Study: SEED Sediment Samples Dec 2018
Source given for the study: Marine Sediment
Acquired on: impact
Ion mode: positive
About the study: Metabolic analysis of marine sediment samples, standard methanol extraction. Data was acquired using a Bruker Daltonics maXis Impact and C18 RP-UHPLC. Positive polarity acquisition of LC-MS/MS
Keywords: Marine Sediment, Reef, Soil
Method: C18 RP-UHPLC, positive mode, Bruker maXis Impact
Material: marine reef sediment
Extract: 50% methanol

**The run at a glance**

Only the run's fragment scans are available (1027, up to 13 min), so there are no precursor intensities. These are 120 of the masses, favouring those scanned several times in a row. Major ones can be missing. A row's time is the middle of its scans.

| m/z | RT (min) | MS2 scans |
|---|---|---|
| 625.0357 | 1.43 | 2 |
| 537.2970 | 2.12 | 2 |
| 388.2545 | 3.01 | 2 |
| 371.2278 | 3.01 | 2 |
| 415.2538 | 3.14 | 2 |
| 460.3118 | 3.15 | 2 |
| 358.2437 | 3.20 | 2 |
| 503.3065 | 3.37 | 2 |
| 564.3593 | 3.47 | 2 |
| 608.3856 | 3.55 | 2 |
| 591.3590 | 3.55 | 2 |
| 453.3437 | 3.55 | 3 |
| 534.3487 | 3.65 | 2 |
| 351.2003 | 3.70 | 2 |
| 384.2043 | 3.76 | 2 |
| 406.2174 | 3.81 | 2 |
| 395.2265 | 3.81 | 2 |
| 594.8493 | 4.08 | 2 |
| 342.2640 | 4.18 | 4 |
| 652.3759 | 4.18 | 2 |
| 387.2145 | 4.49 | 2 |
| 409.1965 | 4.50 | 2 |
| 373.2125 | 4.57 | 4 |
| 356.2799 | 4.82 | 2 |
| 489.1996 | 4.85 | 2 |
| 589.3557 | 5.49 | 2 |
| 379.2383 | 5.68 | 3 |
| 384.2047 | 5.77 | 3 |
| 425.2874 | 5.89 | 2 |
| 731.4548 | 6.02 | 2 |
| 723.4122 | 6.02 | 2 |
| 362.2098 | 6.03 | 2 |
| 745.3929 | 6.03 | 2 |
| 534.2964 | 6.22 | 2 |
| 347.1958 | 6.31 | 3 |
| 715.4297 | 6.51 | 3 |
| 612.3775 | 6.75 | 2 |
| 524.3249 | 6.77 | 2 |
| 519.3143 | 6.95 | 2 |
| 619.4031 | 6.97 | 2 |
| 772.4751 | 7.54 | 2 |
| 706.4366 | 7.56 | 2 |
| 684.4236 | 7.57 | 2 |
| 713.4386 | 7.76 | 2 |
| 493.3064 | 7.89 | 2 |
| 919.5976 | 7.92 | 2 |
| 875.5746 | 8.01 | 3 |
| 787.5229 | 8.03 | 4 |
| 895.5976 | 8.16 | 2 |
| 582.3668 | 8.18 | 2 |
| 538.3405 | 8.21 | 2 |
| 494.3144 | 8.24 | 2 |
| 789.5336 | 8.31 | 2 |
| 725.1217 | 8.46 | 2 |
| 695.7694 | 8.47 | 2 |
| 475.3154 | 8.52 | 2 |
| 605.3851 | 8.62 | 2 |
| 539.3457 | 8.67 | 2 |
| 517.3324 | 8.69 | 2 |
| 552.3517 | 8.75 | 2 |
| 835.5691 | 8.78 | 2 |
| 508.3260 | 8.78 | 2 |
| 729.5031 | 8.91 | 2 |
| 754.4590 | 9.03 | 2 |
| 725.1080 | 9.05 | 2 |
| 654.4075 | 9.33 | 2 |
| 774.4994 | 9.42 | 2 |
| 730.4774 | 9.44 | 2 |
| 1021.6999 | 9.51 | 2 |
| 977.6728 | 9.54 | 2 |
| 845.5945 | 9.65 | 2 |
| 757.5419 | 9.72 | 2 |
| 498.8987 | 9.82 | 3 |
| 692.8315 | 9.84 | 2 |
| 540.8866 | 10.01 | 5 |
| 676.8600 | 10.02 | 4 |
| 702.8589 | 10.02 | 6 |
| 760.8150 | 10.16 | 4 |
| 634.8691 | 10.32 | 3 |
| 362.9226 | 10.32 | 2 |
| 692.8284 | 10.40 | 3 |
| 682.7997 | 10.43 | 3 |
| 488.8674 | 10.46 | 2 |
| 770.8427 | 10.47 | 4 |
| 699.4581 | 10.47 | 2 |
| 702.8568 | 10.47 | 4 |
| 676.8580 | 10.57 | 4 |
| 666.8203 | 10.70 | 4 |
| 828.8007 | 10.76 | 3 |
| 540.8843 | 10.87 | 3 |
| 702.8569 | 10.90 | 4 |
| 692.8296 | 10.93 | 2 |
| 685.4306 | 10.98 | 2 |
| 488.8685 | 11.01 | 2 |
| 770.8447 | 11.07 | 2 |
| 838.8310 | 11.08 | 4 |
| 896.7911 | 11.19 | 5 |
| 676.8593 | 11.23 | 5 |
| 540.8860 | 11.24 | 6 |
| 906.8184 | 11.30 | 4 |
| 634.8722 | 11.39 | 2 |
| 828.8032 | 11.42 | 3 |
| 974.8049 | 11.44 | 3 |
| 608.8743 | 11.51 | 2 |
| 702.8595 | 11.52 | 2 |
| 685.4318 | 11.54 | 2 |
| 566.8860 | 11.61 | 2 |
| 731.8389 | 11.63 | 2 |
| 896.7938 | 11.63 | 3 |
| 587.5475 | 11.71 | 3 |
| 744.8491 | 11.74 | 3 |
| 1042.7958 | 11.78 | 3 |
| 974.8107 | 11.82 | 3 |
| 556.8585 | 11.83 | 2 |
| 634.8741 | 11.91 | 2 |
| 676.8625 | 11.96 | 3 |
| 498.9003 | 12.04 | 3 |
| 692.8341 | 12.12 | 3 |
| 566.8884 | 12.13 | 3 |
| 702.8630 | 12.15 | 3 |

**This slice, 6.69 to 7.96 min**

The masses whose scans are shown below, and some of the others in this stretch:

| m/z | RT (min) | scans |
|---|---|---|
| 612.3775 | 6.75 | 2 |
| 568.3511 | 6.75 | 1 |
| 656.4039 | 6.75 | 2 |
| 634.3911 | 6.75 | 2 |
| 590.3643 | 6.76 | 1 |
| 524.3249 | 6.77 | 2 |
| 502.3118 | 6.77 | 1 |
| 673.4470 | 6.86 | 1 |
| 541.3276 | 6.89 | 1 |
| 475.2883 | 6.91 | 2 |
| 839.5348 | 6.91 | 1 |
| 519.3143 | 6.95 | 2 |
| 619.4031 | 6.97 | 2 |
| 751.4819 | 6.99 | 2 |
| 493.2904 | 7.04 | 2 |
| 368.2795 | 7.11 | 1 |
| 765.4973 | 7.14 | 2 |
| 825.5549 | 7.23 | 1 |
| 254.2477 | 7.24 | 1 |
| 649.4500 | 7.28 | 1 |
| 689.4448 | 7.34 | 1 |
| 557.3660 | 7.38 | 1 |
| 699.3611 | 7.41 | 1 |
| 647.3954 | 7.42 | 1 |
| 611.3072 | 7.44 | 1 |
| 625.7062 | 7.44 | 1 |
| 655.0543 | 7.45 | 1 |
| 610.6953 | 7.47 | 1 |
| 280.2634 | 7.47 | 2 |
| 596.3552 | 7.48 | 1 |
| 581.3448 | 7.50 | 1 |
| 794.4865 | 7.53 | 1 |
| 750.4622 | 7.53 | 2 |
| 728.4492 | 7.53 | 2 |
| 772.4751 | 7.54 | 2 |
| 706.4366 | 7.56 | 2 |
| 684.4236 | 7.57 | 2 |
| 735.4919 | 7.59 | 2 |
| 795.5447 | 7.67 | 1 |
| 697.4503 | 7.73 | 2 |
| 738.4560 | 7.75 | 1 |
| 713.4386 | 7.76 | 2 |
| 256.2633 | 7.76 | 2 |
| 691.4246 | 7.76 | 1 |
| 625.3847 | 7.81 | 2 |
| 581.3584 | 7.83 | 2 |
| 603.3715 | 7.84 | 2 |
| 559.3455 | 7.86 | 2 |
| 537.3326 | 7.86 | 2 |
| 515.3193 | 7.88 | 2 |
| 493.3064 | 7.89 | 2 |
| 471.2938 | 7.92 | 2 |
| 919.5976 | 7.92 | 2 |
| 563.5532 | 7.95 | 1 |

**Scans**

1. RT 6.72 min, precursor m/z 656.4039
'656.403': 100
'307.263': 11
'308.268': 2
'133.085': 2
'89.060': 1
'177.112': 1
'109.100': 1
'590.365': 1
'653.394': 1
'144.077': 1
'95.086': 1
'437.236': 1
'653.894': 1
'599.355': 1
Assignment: By mass alone: 144.077 C5H10N3O2+, 109.100 C8H13+, 95.086 C7H11+, 89.060 C4H9O2+.

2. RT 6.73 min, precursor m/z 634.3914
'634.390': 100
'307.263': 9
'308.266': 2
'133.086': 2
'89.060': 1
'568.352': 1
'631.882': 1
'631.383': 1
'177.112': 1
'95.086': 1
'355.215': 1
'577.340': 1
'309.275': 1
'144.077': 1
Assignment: By mass alone: 144.077 C5H10N3O2+, 133.086 C6H13O3+, 95.086 C7H11+, 89.060 C4H9O2+. Possible markers: 133.086 (polyethylene glycol unit).

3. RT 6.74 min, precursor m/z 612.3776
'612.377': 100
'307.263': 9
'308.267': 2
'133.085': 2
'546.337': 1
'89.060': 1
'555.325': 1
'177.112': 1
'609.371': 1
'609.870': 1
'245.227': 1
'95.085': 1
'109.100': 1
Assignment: By mass alone: 133.085 C6H13O3+, 109.100 C8H13+, 95.085 C7H11+, 89.060 C4H9O2+. Possible markers: 133.085 (polyethylene glycol unit).

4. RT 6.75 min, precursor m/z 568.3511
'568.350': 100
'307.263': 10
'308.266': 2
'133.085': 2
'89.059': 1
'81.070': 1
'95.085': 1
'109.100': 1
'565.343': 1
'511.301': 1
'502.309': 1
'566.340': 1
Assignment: By mass alone: 95.085 C7H11+, 81.070 C6H9+.

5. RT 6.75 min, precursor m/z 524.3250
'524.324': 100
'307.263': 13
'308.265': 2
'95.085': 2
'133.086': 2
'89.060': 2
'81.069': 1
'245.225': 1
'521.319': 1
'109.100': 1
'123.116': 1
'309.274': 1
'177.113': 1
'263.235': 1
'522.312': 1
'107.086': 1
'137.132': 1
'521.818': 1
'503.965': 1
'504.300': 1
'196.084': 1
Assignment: By mass alone: 123.116 C9H15+, 109.100 C8H13+, 95.085 C7H11+, 89.060 C4H9O2+.

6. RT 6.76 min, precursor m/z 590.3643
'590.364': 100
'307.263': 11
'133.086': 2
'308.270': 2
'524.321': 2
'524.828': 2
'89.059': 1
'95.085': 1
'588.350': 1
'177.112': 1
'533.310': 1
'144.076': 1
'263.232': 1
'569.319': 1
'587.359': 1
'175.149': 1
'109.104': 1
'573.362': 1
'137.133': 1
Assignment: By mass alone: 144.076 C5H10N3O2+, 133.086 C6H13O3+, 95.085 C7H11+. Possible markers: 133.086 (polyethylene glycol unit).

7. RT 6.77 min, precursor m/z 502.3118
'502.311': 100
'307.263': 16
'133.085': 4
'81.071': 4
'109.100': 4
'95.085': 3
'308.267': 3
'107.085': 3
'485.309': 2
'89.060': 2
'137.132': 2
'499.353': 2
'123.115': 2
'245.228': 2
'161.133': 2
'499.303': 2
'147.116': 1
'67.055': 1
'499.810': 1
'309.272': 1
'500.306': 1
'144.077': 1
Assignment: By mass alone: 147.116 C11H15+, 133.085 C6H13O3+, 107.085 C8H11+, 95.085 C7H11+, 89.060 C4H9O2+. Possible markers: 133.085 (polyethylene glycol unit).

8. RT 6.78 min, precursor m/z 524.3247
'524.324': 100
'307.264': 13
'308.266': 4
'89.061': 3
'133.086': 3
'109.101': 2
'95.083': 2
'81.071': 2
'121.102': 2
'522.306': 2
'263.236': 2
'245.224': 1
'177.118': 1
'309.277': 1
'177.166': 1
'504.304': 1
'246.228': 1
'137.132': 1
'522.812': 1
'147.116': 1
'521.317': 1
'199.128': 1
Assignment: By mass alone: 147.116 C11H15+, 137.132 C10H17+, 133.086 C6H13O3+, 109.101 C8H13+. Possible markers: 133.086 (polyethylene glycol unit).

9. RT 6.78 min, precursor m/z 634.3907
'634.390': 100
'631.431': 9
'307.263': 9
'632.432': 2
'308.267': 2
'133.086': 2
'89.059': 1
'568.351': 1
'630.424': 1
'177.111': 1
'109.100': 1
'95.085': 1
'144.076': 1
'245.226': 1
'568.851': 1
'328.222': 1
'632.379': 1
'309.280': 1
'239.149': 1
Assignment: By mass alone: 144.076 C5H10N3O2+, 133.086 C6H13O3+, 95.085 C7H11+. Possible markers: 133.086 (polyethylene glycol unit).

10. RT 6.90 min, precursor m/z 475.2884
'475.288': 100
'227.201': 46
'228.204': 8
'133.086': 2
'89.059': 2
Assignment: Ranked ion formulas (unconfirmed): C22H44NaO9+ 0.10.

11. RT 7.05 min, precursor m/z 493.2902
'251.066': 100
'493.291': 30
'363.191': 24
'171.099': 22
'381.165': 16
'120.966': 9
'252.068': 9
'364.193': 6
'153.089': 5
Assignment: C22H47NaO8P+; most likely C22H47O8P as [M+Na]+. No structure assigned.

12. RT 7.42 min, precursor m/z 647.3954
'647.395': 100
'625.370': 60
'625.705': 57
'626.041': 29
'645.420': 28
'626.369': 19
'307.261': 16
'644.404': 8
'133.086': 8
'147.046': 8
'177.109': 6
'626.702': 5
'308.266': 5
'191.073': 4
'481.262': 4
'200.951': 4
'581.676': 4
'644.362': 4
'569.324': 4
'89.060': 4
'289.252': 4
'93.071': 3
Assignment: By mass alone: 133.086 C6H13O3+, 89.060 C4H9O2+.

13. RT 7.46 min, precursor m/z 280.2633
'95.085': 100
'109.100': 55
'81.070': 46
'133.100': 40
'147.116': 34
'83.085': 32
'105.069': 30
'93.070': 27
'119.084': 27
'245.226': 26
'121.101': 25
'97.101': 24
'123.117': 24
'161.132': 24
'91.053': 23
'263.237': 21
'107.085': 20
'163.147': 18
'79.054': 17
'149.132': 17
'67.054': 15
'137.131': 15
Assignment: A weak lead: FA 18:2 amide, C18H33NO, [M+H]+.

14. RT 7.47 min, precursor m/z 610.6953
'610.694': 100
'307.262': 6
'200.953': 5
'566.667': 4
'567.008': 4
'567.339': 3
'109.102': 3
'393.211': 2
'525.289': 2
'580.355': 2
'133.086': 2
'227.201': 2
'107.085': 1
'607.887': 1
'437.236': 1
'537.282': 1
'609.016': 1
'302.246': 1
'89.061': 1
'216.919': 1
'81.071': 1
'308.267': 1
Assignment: By mass alone: 133.086 C6H13O3+, 107.085 C8H11+. Possible markers: 133.086 (polyethylene glycol unit).

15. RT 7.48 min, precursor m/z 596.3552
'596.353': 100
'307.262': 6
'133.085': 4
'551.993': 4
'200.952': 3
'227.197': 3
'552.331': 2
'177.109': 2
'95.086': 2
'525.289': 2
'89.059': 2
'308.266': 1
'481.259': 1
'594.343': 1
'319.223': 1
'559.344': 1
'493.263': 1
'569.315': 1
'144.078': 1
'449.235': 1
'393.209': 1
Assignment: By mass alone: 133.085 C6H13O3+, 95.086 C7H11+, 89.059 C4H9O2+. Possible markers: 133.085 (polyethylene glycol unit), 89.059 (polyethylene glycol unit).

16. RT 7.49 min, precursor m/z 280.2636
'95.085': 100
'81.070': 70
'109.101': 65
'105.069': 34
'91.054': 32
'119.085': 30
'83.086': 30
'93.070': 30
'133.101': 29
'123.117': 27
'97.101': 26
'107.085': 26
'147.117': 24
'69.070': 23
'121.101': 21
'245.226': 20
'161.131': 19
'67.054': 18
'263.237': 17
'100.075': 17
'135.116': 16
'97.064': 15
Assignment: A weak lead: FA 18:2 amide, C18H33NO, [M+H]+.

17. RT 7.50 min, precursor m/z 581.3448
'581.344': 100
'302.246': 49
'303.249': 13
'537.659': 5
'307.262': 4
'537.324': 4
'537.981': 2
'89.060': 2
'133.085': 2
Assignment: Tentative composition C33H54ClO4S+. A better scan would help confirm this.

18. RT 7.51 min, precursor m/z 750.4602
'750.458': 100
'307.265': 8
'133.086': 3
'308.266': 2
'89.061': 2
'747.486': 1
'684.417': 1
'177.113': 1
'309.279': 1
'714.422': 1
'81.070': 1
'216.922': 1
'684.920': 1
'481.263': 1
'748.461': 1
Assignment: By mass alone: 133.086 C6H13O3+, 81.070 C6H9+. Possible markers: 133.086 (polyethylene glycol unit).

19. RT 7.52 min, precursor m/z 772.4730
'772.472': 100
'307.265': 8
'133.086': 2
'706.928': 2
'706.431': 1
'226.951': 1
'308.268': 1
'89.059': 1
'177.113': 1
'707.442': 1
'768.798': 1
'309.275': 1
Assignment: By mass alone: 133.086 C6H13O3+, 89.059 C4H9O2+. Possible markers: 133.086 (polyethylene glycol unit).

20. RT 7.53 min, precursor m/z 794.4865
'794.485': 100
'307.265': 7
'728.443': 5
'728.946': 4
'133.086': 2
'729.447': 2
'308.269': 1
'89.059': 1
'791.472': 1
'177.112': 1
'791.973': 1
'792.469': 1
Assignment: By mass alone: 133.086 C6H13O3+, 89.059 C4H9O2+. Possible markers: 133.086 (polyethylene glycol unit), 89.059 (polyethylene glycol unit).

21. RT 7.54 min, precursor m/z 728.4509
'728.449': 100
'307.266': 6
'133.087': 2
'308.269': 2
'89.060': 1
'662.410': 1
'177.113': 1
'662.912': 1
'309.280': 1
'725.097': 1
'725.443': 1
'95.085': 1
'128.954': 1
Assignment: By mass alone: 95.085 C7H11+, 89.060 C4H9O2+. Possible markers: 89.060 (polyethylene glycol unit).

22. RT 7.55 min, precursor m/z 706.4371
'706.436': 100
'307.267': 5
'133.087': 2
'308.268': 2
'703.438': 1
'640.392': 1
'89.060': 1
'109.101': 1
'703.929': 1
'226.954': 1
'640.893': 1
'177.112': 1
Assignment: By mass alone: 109.101 C8H13+, 89.060 C4H9O2+.

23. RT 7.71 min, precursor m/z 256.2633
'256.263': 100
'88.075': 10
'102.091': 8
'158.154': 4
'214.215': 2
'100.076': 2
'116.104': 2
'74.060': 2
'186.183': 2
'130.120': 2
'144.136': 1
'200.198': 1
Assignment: [M+H]+ of C16H33NO; probably Palmitamide, CCCCCCCCCCCCCCCC(N)=O or a near isomer. Likely class: Fatty Acyls.

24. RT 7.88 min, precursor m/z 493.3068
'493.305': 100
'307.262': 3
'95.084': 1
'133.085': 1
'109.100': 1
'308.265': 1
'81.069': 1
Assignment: Tentative composition C30H41N2O4+. A better scan would help confirm this.

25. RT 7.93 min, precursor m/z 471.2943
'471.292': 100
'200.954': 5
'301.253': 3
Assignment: Tentative composition C25H43O8+. A better scan would help confirm this.

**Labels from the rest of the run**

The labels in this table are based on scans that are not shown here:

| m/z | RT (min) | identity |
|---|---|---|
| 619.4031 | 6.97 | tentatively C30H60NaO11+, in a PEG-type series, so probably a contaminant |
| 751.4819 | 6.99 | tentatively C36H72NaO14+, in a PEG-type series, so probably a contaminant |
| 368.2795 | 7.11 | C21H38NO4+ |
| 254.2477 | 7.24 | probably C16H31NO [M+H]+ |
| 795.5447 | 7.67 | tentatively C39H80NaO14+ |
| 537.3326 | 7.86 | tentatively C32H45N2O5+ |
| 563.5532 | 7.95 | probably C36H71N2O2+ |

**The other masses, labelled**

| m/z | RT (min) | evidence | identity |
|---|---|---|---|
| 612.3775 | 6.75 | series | probably a PEG-type polymer or detergent, one of a series 44.026 Da apart in neutral mass |
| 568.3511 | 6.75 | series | probably a PEG-type polymer or detergent, one of a series 44.026 Da apart in neutral mass |
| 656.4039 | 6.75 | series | probably a PEG-type polymer or detergent, one of a series 44.026 Da apart in neutral mass |
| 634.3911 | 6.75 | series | probably a PEG-type polymer or detergent, one of a series 44.026 Da apart in neutral mass |
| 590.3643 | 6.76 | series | probably a PEG-type polymer or detergent, one of a series 44.026 Da apart in neutral mass |
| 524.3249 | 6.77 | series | probably a PEG-type polymer or detergent, one of a series 44.026 Da apart in neutral mass |
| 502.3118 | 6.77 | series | probably a PEG-type polymer or detergent, one of a series 44.026 Da apart in neutral mass |
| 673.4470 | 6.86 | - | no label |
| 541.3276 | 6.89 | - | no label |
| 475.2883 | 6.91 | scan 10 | no label |
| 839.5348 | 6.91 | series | probably a PEG-type polymer or detergent, one of a series 44.026 Da apart in neutral mass |
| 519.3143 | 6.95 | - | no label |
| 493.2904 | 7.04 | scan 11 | probably C22H47O8P [M+Na]+ |
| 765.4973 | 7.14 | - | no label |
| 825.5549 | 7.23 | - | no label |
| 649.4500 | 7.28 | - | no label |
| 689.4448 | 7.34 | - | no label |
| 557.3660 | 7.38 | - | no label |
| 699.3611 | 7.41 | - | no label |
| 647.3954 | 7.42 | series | probably a PEG-type polymer or detergent, one of a series 44.026 Da apart in neutral mass |
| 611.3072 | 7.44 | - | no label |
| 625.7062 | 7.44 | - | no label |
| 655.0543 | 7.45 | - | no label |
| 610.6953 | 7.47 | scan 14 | no label |
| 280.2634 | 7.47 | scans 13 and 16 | tentatively FA 18:2 amide, C18H33NO [M+H]+ |
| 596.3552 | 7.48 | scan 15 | no label |
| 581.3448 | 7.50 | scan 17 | tentatively C33H54ClO4S+ |
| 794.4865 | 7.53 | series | probably a PEG-type polymer or detergent, one of a series 44.026 Da apart in neutral mass |
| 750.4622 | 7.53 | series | probably a PEG-type polymer or detergent, one of a series 44.026 Da apart in neutral mass |
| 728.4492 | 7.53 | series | probably a PEG-type polymer or detergent, one of a series 44.026 Da apart in neutral mass |
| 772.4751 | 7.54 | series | probably a PEG-type polymer or detergent, one of a series 44.026 Da apart in neutral mass |
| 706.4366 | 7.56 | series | probably a PEG-type polymer or detergent, one of a series 44.026 Da apart in neutral mass |
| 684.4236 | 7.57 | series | probably a PEG-type polymer or detergent, one of a series 44.026 Da apart in neutral mass |
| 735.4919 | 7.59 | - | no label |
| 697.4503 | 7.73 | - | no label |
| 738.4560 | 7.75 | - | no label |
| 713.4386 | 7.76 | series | probably a PEG-type polymer or detergent, one of a series 44.026 Da apart in neutral mass |
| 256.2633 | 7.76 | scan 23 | likely Palmitamide or an isomer, C16H33NO [M+H]+, usually a lab contaminant |
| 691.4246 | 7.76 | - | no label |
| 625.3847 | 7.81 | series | probably a PEG-type polymer or detergent, one of a series 44.026 Da apart in neutral mass |
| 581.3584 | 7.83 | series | probably a PEG-type polymer or detergent, one of a series 44.026 Da apart in neutral mass |
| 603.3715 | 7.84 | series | probably a PEG-type polymer or detergent, one of a series 44.026 Da apart in neutral mass |
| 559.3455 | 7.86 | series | probably a PEG-type polymer or detergent, one of a series 44.026 Da apart in neutral mass |
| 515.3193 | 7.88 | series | probably a PEG-type polymer or detergent, one of a series 44.026 Da apart in neutral mass |
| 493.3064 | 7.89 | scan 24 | tentatively C30H41N2O4+ |
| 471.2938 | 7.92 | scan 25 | tentatively C25H43O8+, in a PEG-type series, so probably a contaminant |
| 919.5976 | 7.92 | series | probably a PEG-type polymer or detergent, one of a series 44.026 Da apart in neutral mass |